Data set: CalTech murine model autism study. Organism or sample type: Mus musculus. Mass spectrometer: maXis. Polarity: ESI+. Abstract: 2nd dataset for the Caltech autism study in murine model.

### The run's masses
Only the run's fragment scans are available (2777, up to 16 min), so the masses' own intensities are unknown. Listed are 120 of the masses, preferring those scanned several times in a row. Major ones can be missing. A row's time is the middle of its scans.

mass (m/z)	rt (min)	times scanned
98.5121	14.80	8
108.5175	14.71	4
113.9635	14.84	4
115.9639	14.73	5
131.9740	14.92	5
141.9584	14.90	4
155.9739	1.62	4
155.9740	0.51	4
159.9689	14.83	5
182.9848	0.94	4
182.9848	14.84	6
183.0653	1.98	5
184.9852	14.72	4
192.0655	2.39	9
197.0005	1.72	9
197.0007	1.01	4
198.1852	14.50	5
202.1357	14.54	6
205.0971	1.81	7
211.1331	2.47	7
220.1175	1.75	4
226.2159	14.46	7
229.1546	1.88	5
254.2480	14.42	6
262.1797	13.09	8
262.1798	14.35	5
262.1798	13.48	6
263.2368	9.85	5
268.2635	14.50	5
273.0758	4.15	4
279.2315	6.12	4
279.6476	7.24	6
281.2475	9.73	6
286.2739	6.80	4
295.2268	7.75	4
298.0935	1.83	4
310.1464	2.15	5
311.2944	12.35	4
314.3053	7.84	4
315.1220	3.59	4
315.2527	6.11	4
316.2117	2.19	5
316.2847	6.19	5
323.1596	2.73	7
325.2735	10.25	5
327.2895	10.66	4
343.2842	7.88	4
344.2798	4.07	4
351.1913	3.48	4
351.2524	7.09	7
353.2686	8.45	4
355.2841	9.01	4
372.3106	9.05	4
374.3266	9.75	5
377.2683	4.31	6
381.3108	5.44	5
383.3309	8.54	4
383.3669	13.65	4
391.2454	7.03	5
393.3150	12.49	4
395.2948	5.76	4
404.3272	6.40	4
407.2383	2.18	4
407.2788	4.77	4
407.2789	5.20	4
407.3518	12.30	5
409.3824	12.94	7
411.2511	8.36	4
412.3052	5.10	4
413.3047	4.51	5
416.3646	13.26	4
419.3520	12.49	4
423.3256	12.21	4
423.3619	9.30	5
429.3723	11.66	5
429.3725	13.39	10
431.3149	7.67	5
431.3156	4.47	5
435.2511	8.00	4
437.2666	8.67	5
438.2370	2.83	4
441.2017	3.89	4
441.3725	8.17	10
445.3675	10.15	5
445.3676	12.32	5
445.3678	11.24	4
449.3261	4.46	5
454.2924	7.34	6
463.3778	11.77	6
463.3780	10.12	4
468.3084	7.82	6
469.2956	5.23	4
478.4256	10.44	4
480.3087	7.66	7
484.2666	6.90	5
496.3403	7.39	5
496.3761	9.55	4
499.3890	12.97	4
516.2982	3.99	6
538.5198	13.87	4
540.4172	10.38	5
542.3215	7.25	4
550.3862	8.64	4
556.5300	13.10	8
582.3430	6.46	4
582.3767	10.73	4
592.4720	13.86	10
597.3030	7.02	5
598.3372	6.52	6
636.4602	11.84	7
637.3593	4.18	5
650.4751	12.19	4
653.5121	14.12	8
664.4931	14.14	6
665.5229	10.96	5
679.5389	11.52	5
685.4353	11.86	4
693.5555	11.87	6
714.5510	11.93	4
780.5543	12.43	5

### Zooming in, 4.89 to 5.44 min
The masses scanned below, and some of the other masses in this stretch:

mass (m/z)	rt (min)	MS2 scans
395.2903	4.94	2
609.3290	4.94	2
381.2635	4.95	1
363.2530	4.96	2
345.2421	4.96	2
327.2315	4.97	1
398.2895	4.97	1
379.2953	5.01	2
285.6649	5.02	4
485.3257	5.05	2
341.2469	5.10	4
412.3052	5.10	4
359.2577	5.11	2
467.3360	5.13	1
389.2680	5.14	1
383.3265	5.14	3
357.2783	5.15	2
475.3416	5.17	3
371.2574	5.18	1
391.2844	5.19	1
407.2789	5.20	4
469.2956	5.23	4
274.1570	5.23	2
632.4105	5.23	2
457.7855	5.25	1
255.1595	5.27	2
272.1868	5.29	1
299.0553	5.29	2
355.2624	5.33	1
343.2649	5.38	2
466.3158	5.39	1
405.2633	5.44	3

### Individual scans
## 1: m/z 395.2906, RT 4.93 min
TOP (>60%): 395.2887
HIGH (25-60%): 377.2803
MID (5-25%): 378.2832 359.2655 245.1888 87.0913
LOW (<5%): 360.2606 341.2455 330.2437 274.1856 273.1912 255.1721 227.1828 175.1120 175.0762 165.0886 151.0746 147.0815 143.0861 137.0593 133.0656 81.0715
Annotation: Ion formula C22H39N2O4+; adduct and structure open. A better scan would help confirm this. Confidence 0.95.
Peak formulas, by exact mass:
  m/z 87.0913 C4H11N2+
  m/z 133.0656 C9H9O+
  m/z 151.0746 C9H11O2+
  m/z 175.0762 C11H11O2+
  m/z 175.1120 C12H15O+
  m/z 330.2437 C21H32NO2+
  m/z 377.2803 C22H37N2O3+ (H2O lost)
  m/z 395.2887 C22H39N2O4+ (precursor)

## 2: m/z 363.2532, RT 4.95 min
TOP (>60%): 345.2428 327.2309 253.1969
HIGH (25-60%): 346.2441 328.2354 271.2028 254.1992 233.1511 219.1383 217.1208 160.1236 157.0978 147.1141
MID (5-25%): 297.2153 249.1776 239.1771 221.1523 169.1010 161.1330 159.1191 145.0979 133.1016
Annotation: C22H35O4+; most likely C22H34O4 as [M+H]+. No structure assigned.

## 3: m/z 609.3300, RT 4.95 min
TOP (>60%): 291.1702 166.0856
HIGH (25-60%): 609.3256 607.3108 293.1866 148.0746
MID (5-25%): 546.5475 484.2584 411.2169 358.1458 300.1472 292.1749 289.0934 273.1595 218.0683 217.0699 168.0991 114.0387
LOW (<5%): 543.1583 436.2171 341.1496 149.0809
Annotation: C33H45N4O7+; most likely C33H44N4O7 as [M+H]+. No structure assigned. Confidence 0.73. Class: Tetrapyrroles and derivatives.
Peak formulas, by exact mass:
  m/z 166.0856 C9H12NO2+
  m/z 217.0699 C9H13O6+
  m/z 273.1595 C16H21N2O2+
  m/z 289.0934 C13H13N4O4+
  m/z 291.1702 C16H23N2O3+
  m/z 293.1866 C16H25N2O3+
  m/z 341.1496 C19H21N2O4+
  m/z 411.2169 C25H31O5+
  m/z 484.2584 C30H34N3O3+
  m/z 609.3256 C33H45N4O7+ (precursor)
Chance of each structure for C33H44N4O7 [M+H]+:
  CCC1=C(C)C(Cc2[nH]c(Cc3[nH]c(CC4NC(=O)C(C)=C4CCO)c(C)c3CCC(=O)O)c(CCC(=O)O)c2C)NC1=O 6%
  CCC1C(=O)NC(Cc2[nH]c(Cc3[nH]c(C=C4NC(=O)C(C)C4CC)c(C)c3CCC(=O)O)c(CCC(=O)O)c2C)C1=CO 5%
  CCC1=C(C)C(O)(Cc2[nH]c(Cc3[nH]c(C=C4NC(=O)C(C)C4CC)c(C)c3CCC(=O)O)c(CCC(=O)O)c2C)NC1=O 4%
  not listed 85%

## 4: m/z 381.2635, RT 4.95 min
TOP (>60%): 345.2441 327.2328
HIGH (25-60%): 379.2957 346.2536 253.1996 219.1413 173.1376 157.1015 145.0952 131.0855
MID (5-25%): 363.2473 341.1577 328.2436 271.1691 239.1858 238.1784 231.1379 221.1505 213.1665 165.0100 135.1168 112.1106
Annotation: C22H37O5+; most likely C22H36O5 as [M+H]+. No structure assigned. Much of the strong signal is not assigned to this ion.

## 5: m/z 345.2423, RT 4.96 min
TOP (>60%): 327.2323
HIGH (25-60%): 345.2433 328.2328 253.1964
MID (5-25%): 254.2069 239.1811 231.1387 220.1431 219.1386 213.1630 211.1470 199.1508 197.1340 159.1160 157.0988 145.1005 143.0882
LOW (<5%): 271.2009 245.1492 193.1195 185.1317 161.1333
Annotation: Comes out with scan 2, and together they fit one molecule, C22H34O4, as [M+H]+ there and [M+H-H2O]+ here. So this ion is probably C22H33O3+.
Peak formulas, by exact mass:
  m/z 145.1005 C11H13+
  m/z 159.1160 C12H15+
  m/z 161.1333 C12H17+
  m/z 185.1317 C14H17+
  m/z 213.1630 C16H21+
  m/z 219.1386 C14H19O2+
  m/z 231.1387 C15H19O2+
  m/z 327.2323 C22H31O2+ (H2O lost)
  m/z 345.2433 C22H33O3+ (precursor)

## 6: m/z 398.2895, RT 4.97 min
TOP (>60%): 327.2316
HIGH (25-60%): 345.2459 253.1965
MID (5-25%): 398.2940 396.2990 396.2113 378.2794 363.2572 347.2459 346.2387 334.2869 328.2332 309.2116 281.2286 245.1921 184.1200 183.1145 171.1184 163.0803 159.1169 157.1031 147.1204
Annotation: Ion formula C22H40NO5+; adduct and structure open.

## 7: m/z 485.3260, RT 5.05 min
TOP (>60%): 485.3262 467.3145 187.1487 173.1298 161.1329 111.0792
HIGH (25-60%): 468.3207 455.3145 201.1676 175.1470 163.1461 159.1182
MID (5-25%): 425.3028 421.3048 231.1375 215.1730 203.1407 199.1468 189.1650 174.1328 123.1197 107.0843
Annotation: Ion formula C30H45O5+; adduct and structure open.

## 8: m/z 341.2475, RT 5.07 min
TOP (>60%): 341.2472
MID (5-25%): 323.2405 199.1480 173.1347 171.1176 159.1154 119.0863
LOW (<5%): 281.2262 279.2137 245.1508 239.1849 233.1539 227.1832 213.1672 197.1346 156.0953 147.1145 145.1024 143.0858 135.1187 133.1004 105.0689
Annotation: Ion formula C23H33O2+; adduct and structure open. May be an in-source fragment.

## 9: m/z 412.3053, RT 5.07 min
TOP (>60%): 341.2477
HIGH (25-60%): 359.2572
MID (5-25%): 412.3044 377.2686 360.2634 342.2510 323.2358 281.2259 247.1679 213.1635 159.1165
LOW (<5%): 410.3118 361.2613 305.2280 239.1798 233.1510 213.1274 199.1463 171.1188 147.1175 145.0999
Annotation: Tentatively Norcholic acid, CC(CC(=O)O)C1CCC2C3C(O)CC4CC(O)CCC4(C)C3CC(O)C12C (C23H38O5, [M+NH4]+). Confidence 0.59. Class: Steroids and steroid derivatives.
Peak formulas, by exact mass:
  m/z 147.1175 C11H15+
  m/z 159.1165 C12H15+
  m/z 213.1635 C16H21+
  m/z 281.2259 C21H29+
  m/z 323.2358 C23H31O+
  m/z 341.2477 C23H33O2+
  m/z 359.2572 C23H35O3+ (2 H2O + NH3 lost)
  m/z 377.2686 C23H37O4+ (H2O + NH3 lost)
  m/z 412.3044 C23H42NO5+ (precursor)
Chance of each structure for C23H38O5 [M+NH4]+:
  Norcholic acid, CC(CC(=O)O)C1CCC2C3C(O)CC4CC(O)CCC4(C)C3CC(O)C12C 59%
  CC(CCC(=O)O)C1CCC2C1C(O)CC1C2C(O)CC2CC(O)CCC21C 6%
  Noravicholic acid, CC(CC(=O)O)C1C(O)CC2C3C(O)CC4CC(O)CCC4(C)C3CCC21C 5%
  not listed 30%

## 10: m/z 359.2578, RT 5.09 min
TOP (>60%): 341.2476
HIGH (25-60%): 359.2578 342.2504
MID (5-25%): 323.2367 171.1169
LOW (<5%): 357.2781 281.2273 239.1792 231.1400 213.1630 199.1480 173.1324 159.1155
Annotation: Elutes with scan 9, and together they fit one molecule, C23H38O5, as [M+NH4]+ there and [M+H-2H2O]+ here. So this ion is probably C23H35O3+.
Peak formulas, by exact mass:
  m/z 171.1169 C13H15+
  m/z 199.1480 C15H19+
  m/z 323.2367 C23H31O+ (2 H2O lost)
  m/z 341.2476 C23H33O2+ (H2O lost)
  m/z 359.2578 C23H35O3+ (precursor)

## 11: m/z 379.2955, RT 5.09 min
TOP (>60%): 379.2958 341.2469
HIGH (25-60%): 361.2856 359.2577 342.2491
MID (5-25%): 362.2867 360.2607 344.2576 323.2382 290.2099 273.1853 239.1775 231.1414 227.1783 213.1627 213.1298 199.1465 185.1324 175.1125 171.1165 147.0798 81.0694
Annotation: Ion formula probably C22H39N2O3+. A better scan would help confirm this.

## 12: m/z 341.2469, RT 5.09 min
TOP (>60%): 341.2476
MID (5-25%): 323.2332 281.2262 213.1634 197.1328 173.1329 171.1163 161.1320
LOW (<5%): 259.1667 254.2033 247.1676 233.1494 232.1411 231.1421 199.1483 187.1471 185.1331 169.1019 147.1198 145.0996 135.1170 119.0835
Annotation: Ion formula C23H33O2+; adduct and structure open. May be an in-source fragment. Confidence 0.99.
Peak formulas, by exact mass:
  m/z 135.1170 C10H15+
  m/z 161.1320 C12H17+
  m/z 169.1019 C13H13+
  m/z 171.1163 C13H15+
  m/z 173.1329 C13H17+
  m/z 185.1331 C14H17+
  m/z 187.1471 C14H19+
  m/z 197.1328 C15H17+
  m/z 199.1483 C15H19+
  m/z 213.1634 C16H21+
  m/z 254.2033 C19H26+•
  m/z 281.2262 C21H29+ (C2H4O2 lost)
  m/z 341.2476 C23H33O2+ (precursor)

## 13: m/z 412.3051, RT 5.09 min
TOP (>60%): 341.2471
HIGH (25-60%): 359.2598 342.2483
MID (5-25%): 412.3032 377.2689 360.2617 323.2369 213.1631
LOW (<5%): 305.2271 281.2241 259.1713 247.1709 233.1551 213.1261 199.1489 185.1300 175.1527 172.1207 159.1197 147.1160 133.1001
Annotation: Tentatively Norcholic acid, CC(CC(=O)O)C1CCC2C3C(O)CC4CC(O)CCC4(C)C3CC(O)C12C (C23H38O5, [M+NH4]+). A better scan would help confirm this. Confidence 0.56.
Peak formulas, by exact mass:
  m/z 199.1489 C15H19+
  m/z 213.1631 C16H21+
  m/z 323.2369 C23H31O+
  m/z 341.2471 C23H33O2+
  m/z 377.2689 C23H37O4+ (H2O + NH3 lost)
  m/z 412.3032 C23H42NO5+ (precursor)
Chance of each structure for C23H38O5 [M+NH4]+:
  Norcholic acid, CC(CC(=O)O)C1CCC2C3C(O)CC4CC(O)CCC4(C)C3CC(O)C12C 56%
  CC(CCC(=O)O)C1CCC2C1C(O)CC1C2C(O)CC2CC(O)CCC21C 5%
  Noravicholic acid, CC(CC(=O)O)C1C(O)CC2C3C(O)CC4CC(O)CCC4(C)C3CCC21C 4%
  not listed 35%

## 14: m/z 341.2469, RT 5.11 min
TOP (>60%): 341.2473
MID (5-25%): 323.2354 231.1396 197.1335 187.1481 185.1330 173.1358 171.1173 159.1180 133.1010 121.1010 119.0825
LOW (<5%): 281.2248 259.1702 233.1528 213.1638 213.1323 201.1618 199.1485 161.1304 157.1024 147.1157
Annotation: Ion formula C23H33O2+; adduct and structure open. A better scan would help confirm this.

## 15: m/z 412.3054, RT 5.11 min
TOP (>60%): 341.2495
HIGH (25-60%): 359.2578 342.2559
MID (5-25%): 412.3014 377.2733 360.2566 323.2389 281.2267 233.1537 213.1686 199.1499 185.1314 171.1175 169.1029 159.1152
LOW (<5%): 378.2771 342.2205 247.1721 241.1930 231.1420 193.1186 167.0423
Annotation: Ion formula C23H42NO5+; adduct and structure open. A better scan would help confirm this.

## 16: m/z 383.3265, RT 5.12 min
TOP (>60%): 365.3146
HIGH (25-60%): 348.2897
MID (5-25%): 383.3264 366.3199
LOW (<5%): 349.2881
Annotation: C22H43N2O3+; most likely C22H42N2O3 as [M+H]+. No structure assigned.

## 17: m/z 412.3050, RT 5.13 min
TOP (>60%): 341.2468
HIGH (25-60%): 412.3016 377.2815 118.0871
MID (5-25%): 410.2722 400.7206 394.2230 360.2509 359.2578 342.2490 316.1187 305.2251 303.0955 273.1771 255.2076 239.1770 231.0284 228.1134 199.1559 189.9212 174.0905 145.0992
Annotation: Ion formula probably C23H42NO5+.

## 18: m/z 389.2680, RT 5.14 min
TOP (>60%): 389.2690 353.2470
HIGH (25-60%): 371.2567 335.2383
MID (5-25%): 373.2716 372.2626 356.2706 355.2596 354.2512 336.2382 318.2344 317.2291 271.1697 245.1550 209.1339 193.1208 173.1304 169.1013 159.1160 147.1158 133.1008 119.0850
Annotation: Tentatively 7-Ketodeoxycholic acid, CC(CCC(=O)O)C1CCC2C3C(=O)CC4CC(O)CCC4(C)C3CC(O)C12C (C24H38O5, [M+H-H2O]+). Confidence 0.69. Class: Steroids and steroid derivatives.
Peak formulas, by exact mass:
  m/z 119.0850 C9H11+
  m/z 133.1008 C10H13+
  m/z 159.1160 C12H15+
  m/z 169.1013 C13H13+
  m/z 271.1697 C18H23O2+
  m/z 353.2470 C24H33O2+ (2 H2O lost)
  m/z 371.2567 C24H35O3+ (H2O lost)
  m/z 389.2690 C24H37O4+ (precursor)
Chance of each structure:
  7-Ketodeoxycholic acid, CC(CCC(=O)O)C1CCC2C3C(=O)CC4CC(O)CCC4(C)C3CC(O)C12C as [M+H-H2O]+ 69%
  CC(CCC(=O)O)C1CCC2C3=CCC4CC(O)CCC4(C)C3=CC(O)C21C as [M+H]+ 4%
  not listed 27%

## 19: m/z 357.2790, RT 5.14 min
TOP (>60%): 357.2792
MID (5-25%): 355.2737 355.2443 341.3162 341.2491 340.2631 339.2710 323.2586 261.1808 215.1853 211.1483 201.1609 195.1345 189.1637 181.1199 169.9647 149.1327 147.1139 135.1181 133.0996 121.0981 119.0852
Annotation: Ion formula C24H37O2+; adduct and structure open.

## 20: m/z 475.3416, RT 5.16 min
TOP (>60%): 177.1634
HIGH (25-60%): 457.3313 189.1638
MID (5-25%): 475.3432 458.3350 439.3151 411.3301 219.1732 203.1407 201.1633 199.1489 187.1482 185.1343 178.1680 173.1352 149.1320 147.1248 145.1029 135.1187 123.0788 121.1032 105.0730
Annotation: Ion formula probably C29H47O5+. A better scan would help confirm this. Confidence 0.81.
Peak formulas, by exact mass:
  m/z 149.1320 C11H17+
  m/z 177.1634 C13H21+
  m/z 187.1482 C14H19+
  m/z 189.1638 C14H21+
  m/z 199.1489 C15H19+
  m/z 201.1633 C15H21+
  m/z 457.3313 C29H45O4+ (H2O lost)
  m/z 475.3432 C29H47O5+ (precursor)

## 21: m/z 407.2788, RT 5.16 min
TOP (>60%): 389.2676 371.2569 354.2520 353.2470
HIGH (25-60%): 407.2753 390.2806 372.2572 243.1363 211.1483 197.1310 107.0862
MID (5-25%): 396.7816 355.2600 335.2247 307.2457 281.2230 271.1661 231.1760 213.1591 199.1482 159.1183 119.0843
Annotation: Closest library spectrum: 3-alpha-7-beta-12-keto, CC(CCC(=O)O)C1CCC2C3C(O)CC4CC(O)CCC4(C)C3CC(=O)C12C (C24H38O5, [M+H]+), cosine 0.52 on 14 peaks; too weak to name it. No formula scored well. Mass differences fit H2O to 389.2676, 2 H2O to 371.2569, 3 H2O to 353.2470.

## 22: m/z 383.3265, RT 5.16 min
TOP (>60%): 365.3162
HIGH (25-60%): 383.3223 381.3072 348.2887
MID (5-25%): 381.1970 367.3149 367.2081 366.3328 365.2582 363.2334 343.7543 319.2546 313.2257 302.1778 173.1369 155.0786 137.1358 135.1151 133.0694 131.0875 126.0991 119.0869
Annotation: Ion formula probably C22H43N2O3+.

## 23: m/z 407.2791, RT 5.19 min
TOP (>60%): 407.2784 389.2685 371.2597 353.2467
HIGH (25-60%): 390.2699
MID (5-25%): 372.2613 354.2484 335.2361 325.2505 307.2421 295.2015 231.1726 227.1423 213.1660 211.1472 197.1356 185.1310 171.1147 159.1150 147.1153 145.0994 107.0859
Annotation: Ion formula C24H39O5+; adduct and structure open. A better scan would help confirm this.

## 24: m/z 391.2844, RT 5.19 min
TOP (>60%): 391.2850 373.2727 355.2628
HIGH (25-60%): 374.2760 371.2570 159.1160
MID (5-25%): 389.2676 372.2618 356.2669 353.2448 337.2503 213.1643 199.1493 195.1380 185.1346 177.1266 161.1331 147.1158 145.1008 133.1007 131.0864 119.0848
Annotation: Ion formula C24H39O4+; adduct and structure open. Confidence 1.00. Class: Steroids and steroid derivatives.
Peak formulas, by exact mass:
  m/z 119.0848 C9H11+
  m/z 131.0864 C10H11+
  m/z 133.1007 C10H13+
  m/z 145.1008 C11H13+
  m/z 159.1160 C12H15+
  m/z 161.1331 C12H17+
  m/z 177.1266 C12H17O+
  m/z 195.1380 C12H19O2+
  m/z 213.1643 C16H21+
  m/z 355.2628 C24H35O2+ (2 H2O lost)
  m/z 373.2727 C24H37O3+ (H2O lost)
  m/z 391.2850 C24H39O4+ (precursor)
Chance of each structure:
  3beta-Hydroxy-11-oxo-5beta-cholan-24-oic Acid, CC(CCC(=O)O)C1CCC2C3CCC4CC(O)CCC4(C)C3C(=O)CC12C as [M+H]+ 6%
  cholic acid, CC(CCC(=O)O)C1CCC2C3C(O)CC4CC(O)CCC4(C)C3CC(O)C12C as [M+H-H2O]+ 4%
  3a,7k-chenodeoxy-cholic-acid, CC(CCC(=O)O)C1CCC2C3C(=O)CC4CC(O)CCC4(C)C3CCC12C as [M+H]+ 4%
  not listed 86%

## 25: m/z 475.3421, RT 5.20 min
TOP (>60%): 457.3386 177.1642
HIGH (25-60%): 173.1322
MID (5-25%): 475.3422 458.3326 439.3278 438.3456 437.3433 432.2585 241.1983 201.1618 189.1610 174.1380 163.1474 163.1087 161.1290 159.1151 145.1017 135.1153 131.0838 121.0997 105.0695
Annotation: Ion formula probably C29H47O5+. A better scan would help confirm this.

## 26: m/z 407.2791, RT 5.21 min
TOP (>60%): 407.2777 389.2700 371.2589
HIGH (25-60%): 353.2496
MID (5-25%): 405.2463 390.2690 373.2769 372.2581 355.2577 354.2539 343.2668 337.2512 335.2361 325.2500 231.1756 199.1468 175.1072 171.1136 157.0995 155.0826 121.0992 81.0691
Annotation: Ion formula C24H39O5+; adduct and structure open. A better scan would help confirm this. Confidence 0.98.
Peak formulas, by exact mass:
  m/z 81.0691 C6H9+
  m/z 335.2361 C24H31O+
  m/z 354.2539 C24H34O2+•
  m/z 371.2589 C24H35O3+ (2 H2O lost)
  m/z 389.2700 C24H37O4+ (H2O lost)
  m/z 407.2777 C24H39O5+ (precursor)

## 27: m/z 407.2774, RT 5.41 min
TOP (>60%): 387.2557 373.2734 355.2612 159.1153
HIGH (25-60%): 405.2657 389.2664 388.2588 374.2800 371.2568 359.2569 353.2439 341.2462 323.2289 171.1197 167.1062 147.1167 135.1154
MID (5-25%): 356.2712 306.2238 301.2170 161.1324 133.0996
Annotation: Ion formula probably C24H39O5+.

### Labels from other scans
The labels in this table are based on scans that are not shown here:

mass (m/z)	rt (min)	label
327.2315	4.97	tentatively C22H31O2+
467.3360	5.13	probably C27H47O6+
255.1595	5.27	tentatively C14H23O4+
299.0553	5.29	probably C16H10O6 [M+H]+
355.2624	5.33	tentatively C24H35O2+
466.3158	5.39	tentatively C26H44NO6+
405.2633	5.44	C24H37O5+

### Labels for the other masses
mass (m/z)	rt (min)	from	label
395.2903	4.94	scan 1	probably C22H39N2O4+
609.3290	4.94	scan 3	probably C33H44N4O7 [M+H]+
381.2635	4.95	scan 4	probably C22H36O5 [M+H]+ (the spectrum may be mixed)
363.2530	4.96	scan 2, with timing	probably [M+H-H2O]+ of the molecule that gives 381.2635 (C22H36O5)
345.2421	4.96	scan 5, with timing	probably [M+H-2H2O]+ of the molecule that gives 381.2635 (C22H36O5)
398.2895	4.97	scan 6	probably C22H40NO5+
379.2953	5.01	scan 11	tentatively C22H39N2O3+
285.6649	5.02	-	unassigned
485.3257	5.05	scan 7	probably C30H45O5+
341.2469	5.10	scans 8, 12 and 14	probably C23H33O2+
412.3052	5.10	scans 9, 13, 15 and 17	tentatively Norcholic acid, C23H38O5 [M+NH4]+
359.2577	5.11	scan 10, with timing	probably [M+H-2H2O]+ of the molecule that gives 412.3052 (tentatively Norcholic acid)
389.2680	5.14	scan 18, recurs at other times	tentatively 7-Ketodeoxycholic acid, C24H38O5 [M+H-H2O]+ (perhaps background, or a peak's tail)
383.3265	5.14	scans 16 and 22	probably C22H42N2O3 [M+H]+
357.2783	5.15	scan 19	probably C24H37O2+
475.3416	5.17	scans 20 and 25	tentatively C29H47O5+
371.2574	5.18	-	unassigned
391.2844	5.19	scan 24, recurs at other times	C24H39O4+ (perhaps background, or a peak's tail)
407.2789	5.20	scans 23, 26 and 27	probably C24H39O5+
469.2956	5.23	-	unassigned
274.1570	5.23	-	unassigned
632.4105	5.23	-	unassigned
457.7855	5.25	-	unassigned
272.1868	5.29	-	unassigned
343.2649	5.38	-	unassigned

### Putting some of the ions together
- At 4.95 min, 3 masses probably come from one molecule, C22H36O5: 381.2635 [M+H]+, 363.2530 [M+H-H2O]+ and 345.2421 [M+H-2H2O]+.
- At 5.10 min, 2 masses probably come from one molecule, tentatively Norcholic acid (C23H38O5): 412.3052 [M+NH4]+ and 359.2577 [M+H-2H2O]+.